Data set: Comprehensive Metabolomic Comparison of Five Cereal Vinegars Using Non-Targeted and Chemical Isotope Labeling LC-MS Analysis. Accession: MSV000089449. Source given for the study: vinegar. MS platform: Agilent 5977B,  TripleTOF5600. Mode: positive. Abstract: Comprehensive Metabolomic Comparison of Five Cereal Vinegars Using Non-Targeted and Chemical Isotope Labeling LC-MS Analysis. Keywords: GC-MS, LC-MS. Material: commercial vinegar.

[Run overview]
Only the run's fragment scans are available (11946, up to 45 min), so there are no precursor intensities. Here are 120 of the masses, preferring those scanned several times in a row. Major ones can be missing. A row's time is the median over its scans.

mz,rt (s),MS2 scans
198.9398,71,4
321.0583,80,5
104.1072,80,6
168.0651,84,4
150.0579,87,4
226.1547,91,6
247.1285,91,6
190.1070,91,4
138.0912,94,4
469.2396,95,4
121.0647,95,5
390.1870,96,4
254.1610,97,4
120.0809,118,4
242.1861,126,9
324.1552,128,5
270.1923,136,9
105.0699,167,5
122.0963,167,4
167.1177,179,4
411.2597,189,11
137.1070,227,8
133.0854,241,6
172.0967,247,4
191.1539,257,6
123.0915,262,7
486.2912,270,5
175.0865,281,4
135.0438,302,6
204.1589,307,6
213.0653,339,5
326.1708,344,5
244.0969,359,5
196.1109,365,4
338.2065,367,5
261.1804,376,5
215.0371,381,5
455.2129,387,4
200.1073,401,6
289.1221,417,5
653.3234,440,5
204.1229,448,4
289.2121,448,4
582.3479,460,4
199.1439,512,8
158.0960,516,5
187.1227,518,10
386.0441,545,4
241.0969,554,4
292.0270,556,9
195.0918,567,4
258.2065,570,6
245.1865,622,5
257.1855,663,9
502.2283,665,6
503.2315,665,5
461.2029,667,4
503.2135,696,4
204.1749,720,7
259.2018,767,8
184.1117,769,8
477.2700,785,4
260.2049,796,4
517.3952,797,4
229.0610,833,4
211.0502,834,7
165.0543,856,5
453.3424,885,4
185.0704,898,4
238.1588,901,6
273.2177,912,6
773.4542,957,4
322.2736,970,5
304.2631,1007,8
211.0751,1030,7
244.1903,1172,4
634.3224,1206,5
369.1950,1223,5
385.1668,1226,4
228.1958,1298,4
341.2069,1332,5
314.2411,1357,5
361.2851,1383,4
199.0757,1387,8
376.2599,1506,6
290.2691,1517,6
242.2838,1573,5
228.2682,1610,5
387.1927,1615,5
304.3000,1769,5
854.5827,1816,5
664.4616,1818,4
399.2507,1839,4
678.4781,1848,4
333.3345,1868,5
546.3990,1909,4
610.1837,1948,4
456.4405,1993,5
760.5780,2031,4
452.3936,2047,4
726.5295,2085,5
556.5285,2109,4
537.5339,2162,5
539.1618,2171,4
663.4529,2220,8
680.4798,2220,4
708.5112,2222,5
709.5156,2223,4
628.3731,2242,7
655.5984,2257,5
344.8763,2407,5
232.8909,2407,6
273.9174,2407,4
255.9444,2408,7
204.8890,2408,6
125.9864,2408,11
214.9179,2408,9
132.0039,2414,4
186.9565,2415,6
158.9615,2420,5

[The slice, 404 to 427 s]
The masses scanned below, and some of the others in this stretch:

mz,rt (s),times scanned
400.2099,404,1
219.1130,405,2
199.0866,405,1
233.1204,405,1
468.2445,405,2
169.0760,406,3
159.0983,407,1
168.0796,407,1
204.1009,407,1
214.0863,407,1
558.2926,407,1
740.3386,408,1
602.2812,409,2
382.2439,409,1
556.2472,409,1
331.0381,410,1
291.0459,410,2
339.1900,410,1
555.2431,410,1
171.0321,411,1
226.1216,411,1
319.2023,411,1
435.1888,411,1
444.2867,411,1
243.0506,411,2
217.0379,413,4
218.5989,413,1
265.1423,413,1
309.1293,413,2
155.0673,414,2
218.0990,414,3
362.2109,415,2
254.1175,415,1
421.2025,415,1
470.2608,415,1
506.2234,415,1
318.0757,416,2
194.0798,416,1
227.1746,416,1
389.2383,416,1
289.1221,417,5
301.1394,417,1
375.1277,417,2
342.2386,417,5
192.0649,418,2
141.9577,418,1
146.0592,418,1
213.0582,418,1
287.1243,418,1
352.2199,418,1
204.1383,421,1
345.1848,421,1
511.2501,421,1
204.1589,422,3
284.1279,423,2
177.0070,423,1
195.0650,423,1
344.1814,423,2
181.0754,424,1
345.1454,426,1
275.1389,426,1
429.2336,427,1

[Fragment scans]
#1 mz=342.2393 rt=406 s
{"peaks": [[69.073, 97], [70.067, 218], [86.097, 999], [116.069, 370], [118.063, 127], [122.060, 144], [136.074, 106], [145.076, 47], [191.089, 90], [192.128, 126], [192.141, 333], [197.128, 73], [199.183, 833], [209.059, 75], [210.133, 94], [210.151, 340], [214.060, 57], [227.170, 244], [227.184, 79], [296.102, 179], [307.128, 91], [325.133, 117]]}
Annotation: The ion is C17H32N3O4+. This scan alone may not settle the call.

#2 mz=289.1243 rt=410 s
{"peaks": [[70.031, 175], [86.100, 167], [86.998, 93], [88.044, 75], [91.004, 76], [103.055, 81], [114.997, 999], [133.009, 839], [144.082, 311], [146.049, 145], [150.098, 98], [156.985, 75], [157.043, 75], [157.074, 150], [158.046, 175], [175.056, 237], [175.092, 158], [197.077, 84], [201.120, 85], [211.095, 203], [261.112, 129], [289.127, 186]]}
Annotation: Fragments with one fitting formula: 103.055 C8H7+.

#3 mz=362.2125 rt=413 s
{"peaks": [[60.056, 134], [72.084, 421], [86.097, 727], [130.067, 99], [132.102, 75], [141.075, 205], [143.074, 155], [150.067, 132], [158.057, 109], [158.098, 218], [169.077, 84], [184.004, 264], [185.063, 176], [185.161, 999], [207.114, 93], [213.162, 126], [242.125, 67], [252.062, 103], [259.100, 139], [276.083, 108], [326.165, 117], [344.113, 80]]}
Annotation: Fragments with one fitting formula: 130.067 C9H8N+, 86.097 C5H12N+.

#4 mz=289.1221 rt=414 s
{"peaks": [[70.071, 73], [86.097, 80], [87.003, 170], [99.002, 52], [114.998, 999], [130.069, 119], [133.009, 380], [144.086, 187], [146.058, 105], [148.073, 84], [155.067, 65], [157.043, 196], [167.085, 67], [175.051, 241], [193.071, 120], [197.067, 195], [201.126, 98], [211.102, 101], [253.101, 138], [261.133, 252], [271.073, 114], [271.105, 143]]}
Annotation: Neutral losses: 2 H2O to 253.101. Fragments with one fitting formula: 86.097 C5H12N+.

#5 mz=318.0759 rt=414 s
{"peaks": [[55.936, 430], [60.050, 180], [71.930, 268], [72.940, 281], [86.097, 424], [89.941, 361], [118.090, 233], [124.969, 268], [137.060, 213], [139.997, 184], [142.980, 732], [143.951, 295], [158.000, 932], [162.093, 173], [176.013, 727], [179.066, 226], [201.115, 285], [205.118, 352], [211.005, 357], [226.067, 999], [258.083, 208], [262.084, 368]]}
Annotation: Fragments with one fitting formula: 86.097 C5H12N+.

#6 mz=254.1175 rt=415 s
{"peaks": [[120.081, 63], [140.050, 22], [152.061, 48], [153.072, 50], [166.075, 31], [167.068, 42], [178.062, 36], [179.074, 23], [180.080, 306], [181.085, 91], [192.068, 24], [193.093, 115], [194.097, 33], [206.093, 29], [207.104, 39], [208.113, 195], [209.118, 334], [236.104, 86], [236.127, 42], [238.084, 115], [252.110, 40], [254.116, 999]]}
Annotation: C16H16NO2+; most likely C16H15NO2 as [M+H]+. No structure assigned.

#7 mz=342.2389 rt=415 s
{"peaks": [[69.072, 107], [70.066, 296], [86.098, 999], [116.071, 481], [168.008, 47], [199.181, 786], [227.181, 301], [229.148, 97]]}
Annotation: The ion is C17H32N3O4+. Estimated probability 1.00. Class: Carboxylic acids and derivatives.
Peak formulas, by exact mass: m/z 70.066 C4H8N+; m/z 116.071 C5H10NO2+; m/z 199.181 C11H23N2O+ (C6H9NO3 lost)

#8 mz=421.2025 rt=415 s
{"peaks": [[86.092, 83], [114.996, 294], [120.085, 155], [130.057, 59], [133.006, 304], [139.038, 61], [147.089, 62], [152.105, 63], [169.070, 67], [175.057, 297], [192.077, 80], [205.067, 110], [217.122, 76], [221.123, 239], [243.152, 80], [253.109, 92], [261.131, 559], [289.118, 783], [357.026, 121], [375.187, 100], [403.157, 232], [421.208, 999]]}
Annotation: No confident match or formula.

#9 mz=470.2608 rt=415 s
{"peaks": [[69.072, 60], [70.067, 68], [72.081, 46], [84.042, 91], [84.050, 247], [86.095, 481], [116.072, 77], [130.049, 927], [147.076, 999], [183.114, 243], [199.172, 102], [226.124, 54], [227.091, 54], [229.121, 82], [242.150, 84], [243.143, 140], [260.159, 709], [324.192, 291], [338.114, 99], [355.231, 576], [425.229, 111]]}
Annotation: C21H36N5O7+; most likely C21H35N5O7 as [M+H]+. No structure assigned. This scan alone may not settle the call. Estimated probability 0.78.
Peak formulas, by exact mass: m/z 72.081 C4H10N+; m/z 183.114 C9H15N2O2+; m/z 226.124 C15H16NO+; m/z 242.150 C11H20N3O3+; m/z 324.192 C16H26N3O4+ (C5H10N2O3 lost)

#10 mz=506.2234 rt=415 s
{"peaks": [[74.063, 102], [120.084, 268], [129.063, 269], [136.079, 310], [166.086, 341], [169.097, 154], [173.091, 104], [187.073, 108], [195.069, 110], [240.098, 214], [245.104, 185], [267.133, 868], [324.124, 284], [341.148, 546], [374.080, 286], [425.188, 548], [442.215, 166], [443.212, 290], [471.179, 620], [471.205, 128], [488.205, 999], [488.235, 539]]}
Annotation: Tentative composition C23H32N5O8+.

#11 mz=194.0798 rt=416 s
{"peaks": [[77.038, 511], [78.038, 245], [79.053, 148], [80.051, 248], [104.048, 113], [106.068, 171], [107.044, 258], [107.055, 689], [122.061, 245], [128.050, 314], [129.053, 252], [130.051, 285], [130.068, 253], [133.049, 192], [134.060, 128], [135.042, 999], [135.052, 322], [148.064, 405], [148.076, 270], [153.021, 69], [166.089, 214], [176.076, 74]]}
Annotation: Tentative composition C10H12NO3+. Some main peaks are unassigned, so the spectrum may be mixed.

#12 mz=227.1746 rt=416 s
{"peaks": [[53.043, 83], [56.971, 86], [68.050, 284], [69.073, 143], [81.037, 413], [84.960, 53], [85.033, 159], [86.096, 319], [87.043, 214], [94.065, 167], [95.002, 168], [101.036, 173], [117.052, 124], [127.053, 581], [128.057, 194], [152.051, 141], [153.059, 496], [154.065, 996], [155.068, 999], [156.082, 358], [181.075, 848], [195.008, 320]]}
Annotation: Tentative composition C12H23N2O2+. Some main peaks are unassigned, so the spectrum may be mixed.

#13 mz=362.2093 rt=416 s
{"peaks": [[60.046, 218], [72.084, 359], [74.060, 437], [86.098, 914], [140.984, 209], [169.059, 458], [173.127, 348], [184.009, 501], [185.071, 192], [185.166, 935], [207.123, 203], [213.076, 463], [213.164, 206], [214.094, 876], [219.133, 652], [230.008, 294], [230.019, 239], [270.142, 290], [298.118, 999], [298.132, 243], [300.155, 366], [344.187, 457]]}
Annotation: Tentative composition C16H32N3O4S+. This scan alone may not settle the call.

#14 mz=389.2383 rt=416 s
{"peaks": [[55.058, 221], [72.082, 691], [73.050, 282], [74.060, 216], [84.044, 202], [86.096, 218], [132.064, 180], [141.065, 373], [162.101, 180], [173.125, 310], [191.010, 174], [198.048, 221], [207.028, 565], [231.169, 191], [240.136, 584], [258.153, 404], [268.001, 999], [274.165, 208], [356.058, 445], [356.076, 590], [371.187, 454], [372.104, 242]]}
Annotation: Fragments with one fitting formula: 86.096 C5H12N+, 84.044 C4H6NO+, 74.060 C3H8NO+.

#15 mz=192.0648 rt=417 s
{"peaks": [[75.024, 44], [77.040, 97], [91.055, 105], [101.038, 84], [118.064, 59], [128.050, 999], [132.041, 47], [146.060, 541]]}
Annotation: The ion is C10H10NO3+. Estimated probability 0.99.
Peak formulas, by exact mass: m/z 77.040 C6H5+ (C4H5NO3 lost); m/z 91.055 C7H7+ (C3H3NO3 lost); m/z 101.038 C8H5+ (C2H5NO3 lost); m/z 128.050 C9H6N+ (CH2O2 + H2O lost); m/z 146.060 C9H8NO+ (CH2O2 lost)

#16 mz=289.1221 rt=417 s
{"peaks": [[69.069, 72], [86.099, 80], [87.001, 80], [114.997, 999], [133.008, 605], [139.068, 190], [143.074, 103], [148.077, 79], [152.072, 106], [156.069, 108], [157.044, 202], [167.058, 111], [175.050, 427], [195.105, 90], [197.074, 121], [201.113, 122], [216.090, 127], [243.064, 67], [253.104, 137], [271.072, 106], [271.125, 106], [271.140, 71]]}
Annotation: Fragments with one fitting formula: 152.072 C8H10NO2+, 69.069 C5H9+.

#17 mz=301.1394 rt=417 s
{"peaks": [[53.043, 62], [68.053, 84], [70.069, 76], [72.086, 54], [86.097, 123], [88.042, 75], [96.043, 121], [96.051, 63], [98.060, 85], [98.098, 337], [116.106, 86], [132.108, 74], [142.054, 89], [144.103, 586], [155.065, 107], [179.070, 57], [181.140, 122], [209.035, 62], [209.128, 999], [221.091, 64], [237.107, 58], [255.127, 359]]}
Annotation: C13H21N2O6+; most likely C13H20N2O6 as [M+H]+. No structure assigned. Estimated probability 0.90. Class: Carboxylic acids and derivatives.
Peak formulas, by exact mass: m/z 86.097 C5H12N+; m/z 98.060 C5H8NO+; m/z 98.098 C6H12N+; m/z 116.106 C6H14NO+ (C7H7NO5 lost); m/z 144.103 C7H14NO2+ (C6H7NO4 lost); m/z 179.070 C10H11O3+ (C3H10N2O3 lost); m/z 209.128 C11H17N2O2+ (C2H4O4 lost); m/z 221.091 C11H13N2O3+

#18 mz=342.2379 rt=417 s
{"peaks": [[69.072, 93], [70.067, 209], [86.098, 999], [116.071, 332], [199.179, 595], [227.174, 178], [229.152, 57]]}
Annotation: C17H32N3O4+; most likely C17H31N3O4 as [M+H]+. No structure assigned. This scan alone may not settle the call. Estimated probability 0.87.
Peak formulas, by exact mass: m/z 86.098 C5H12N+; m/z 116.071 C5H10NO2+

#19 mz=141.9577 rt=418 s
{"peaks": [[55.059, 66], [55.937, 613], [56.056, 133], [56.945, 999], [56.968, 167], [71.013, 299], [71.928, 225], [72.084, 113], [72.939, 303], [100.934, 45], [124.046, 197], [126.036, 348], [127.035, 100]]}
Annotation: Reads as inorganic or metal-containing ion. This scan alone may not settle the call. Estimated probability 0.73.

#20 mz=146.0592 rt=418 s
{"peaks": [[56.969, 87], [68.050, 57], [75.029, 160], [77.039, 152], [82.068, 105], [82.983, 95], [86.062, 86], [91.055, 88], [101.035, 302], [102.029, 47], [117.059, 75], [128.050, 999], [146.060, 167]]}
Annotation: The ion is C9H8NO+. Estimated probability 0.93.
Peak formulas, by exact mass: m/z 77.039 C6H5+ (C3H3NO lost); m/z 91.055 C7H7+ (C2HNO lost); m/z 128.050 C9H6N+ (H2O lost); m/z 146.060 C9H8NO+ (precursor)

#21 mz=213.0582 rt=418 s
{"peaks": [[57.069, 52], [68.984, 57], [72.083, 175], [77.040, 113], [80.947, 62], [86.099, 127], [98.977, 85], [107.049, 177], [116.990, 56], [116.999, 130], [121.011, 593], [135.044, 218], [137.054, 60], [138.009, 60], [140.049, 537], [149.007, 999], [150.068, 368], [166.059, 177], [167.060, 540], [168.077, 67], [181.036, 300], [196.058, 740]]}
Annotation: C10H13O3S+; most likely C10H12O3S as [M+H]+. No structure assigned.

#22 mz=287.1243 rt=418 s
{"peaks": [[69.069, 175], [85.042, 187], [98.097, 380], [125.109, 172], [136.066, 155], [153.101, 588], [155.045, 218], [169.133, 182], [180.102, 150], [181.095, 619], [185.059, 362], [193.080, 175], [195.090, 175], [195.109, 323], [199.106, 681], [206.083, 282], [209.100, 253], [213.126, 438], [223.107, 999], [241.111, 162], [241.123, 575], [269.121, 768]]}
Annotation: Neutral losses: C2H2O3 to 213.126. Fragments with one fitting formula: 98.097 C6H12N+, 69.069 C5H9+.

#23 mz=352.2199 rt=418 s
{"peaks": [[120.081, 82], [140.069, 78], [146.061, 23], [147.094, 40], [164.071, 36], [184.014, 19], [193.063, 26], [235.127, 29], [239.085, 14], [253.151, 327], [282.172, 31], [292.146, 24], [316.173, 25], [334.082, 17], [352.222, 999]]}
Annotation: The ion is C16H31N3NaO4+. This ion alone may not settle the call.

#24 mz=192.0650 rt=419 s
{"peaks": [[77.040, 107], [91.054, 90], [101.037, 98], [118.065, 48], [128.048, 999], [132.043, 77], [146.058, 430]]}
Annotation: Tentative composition C10H10NO3+. This spectrum alone may not be enough to confirm it. Estimated probability 0.67.
Peak formulas, by exact mass: m/z 77.040 C6H5+ (C4H5NO3 lost); m/z 91.054 C7H7+ (C3H3NO3 lost); m/z 118.065 C8H8N+ (C2H2O3 lost)

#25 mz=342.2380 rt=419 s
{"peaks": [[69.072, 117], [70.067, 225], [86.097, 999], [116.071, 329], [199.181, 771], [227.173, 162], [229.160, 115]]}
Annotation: [M+H]+ of C17H31N3O4; a weak lead is Ile-Ile-Pro, CCC(C)C(N)C(=O)NC(C(=O)N1CCCC1C(=O)O)C(C)CC or something close to it. Estimated probability 0.52. Class: Carboxylic acids and derivatives.
Candidates for C17H31N3O4 [M+H]+, with the chance of each: 0.13 Ile-Ile-Pro, CCC(C)C(N)C(=O)NC(C(=O)N1CCCC1C(=O)O)C(C)CC; 0.08 Ile-Leu-Pro, CCC(C)C(N)C(=O)NC(CC(C)C)C(=O)N1CCCC1C(=O)O; 0.05 Leu-Ile-Pro, CCC(C)C(NC(=O)C(N)CC(C)C)C(=O)N1CCCC1C(=O)O; 0.05 Leu-Leu-Pro, CC(C)CC(N)C(=O)NC(CC(C)C)C(=O)N1CCCC1C(=O)O; 0.69 none of these
Peak formulas, by exact mass: m/z 86.097 C5H12N+; m/z 116.071 C5H10NO2+; m/z 199.181 C11H23N2O+ (C6H9NO3 lost); m/z 229.160 C16H21O+

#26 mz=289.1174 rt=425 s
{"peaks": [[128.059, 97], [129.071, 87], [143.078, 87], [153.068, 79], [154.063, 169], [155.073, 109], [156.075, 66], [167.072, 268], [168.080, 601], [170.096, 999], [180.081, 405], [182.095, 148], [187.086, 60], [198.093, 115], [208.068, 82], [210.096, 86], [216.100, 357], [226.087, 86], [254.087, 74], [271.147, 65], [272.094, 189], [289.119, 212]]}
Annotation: [M+H]+ of C15H16N2O4; a weak lead is O=C(O)CCC1NC(C(=O)O)Cc2c1[nH]c1ccccc21 or something close to it. Estimated probability 0.51. Class: Harmala alkaloids.
Candidates for C15H16N2O4 [M+H]+, with the chance of each: 0.37 O=C(O)CCC1NC(C(=O)O)Cc2c1[nH]c1ccccc21; 0.07 O=C(O)CCC1(C(=O)O)NCCc2c1[nH]c1ccccc21; 0.56 none of these
Peak formulas, by exact mass: m/z 129.071 C10H9+ (C5H8N2O4 lost); m/z 154.063 C8H10O3+•; m/z 155.073 C11H9N+•; m/z 167.072 C12H9N+•; m/z 168.080 C12H10N+ (C3H7NO4 lost); m/z 170.096 C12H12N+ (C3H5NO4 lost); m/z 180.081 C13H10N+ (C2H7NO4 lost); m/z 182.095 C10H14O3+•; m/z 187.086 C11H11N2O+ (C4H6O3 lost); m/z 198.093 C13H12NO+ (C2H5NO3 lost); m/z 226.087 C14H12NO2+ (CH5NO2 lost); m/z 272.094 C15H14NO4+ (NH3 lost); m/z 289.119 C15H17N2O4+ (precursor)

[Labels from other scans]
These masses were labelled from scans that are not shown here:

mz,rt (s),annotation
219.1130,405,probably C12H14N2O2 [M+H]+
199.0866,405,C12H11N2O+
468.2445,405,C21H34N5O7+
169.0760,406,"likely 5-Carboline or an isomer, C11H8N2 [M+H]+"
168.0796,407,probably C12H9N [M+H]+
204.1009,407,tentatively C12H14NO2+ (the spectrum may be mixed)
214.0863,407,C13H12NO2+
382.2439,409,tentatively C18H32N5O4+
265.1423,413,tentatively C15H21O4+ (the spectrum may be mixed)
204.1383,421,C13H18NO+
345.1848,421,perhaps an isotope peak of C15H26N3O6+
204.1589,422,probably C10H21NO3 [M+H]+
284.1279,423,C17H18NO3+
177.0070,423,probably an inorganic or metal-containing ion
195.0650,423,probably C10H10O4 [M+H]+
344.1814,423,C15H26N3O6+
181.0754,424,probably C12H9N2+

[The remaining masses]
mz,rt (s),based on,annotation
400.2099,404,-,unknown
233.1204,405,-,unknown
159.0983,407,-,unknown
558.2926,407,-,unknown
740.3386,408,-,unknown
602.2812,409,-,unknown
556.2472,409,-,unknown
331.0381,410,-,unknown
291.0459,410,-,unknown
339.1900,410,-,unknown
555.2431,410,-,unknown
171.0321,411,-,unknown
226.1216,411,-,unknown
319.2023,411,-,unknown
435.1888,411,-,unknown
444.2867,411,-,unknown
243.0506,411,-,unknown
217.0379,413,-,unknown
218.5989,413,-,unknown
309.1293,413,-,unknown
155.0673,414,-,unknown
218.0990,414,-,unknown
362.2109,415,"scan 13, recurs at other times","tentatively C16H32N3O4S+ (perhaps background, or a peak's tail)"
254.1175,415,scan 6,probably C16H15NO2 [M+H]+
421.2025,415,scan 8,unknown
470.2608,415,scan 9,probably C21H35N5O7 [M+H]+
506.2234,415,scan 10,tentatively C23H32N5O8+
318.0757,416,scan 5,unknown
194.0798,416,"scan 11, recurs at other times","tentatively C10H12NO3+ (the spectrum may be mixed) (perhaps background, or a peak's tail)"
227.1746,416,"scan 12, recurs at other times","tentatively C12H23N2O2+ (the spectrum may be mixed) (perhaps background, or a peak's tail)"
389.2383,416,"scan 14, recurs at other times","unknown (perhaps background, or a peak's tail)"
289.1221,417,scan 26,"tentatively O=C(O)CCC1NC(C(=O)O)Cc2c1[nH]c1ccccc21 or an isomer, C15H16N2O4 [M+H]+"
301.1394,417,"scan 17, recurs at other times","probably C13H20N2O6 [M+H]+ (perhaps background, or a peak's tail)"
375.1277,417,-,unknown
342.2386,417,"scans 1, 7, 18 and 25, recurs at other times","tentatively Ile-Ile-Pro or an isomer, C17H31N3O4 [M+H]+ (perhaps background, or a peak's tail)"
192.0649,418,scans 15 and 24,C10H10NO3+
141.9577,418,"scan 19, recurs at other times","probably an inorganic or metal-containing ion (perhaps background, or a peak's tail)"
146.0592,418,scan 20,C9H8NO+
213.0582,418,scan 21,probably C10H12O3S [M+H]+
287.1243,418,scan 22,unknown
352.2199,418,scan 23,probably C16H31N3NaO4+
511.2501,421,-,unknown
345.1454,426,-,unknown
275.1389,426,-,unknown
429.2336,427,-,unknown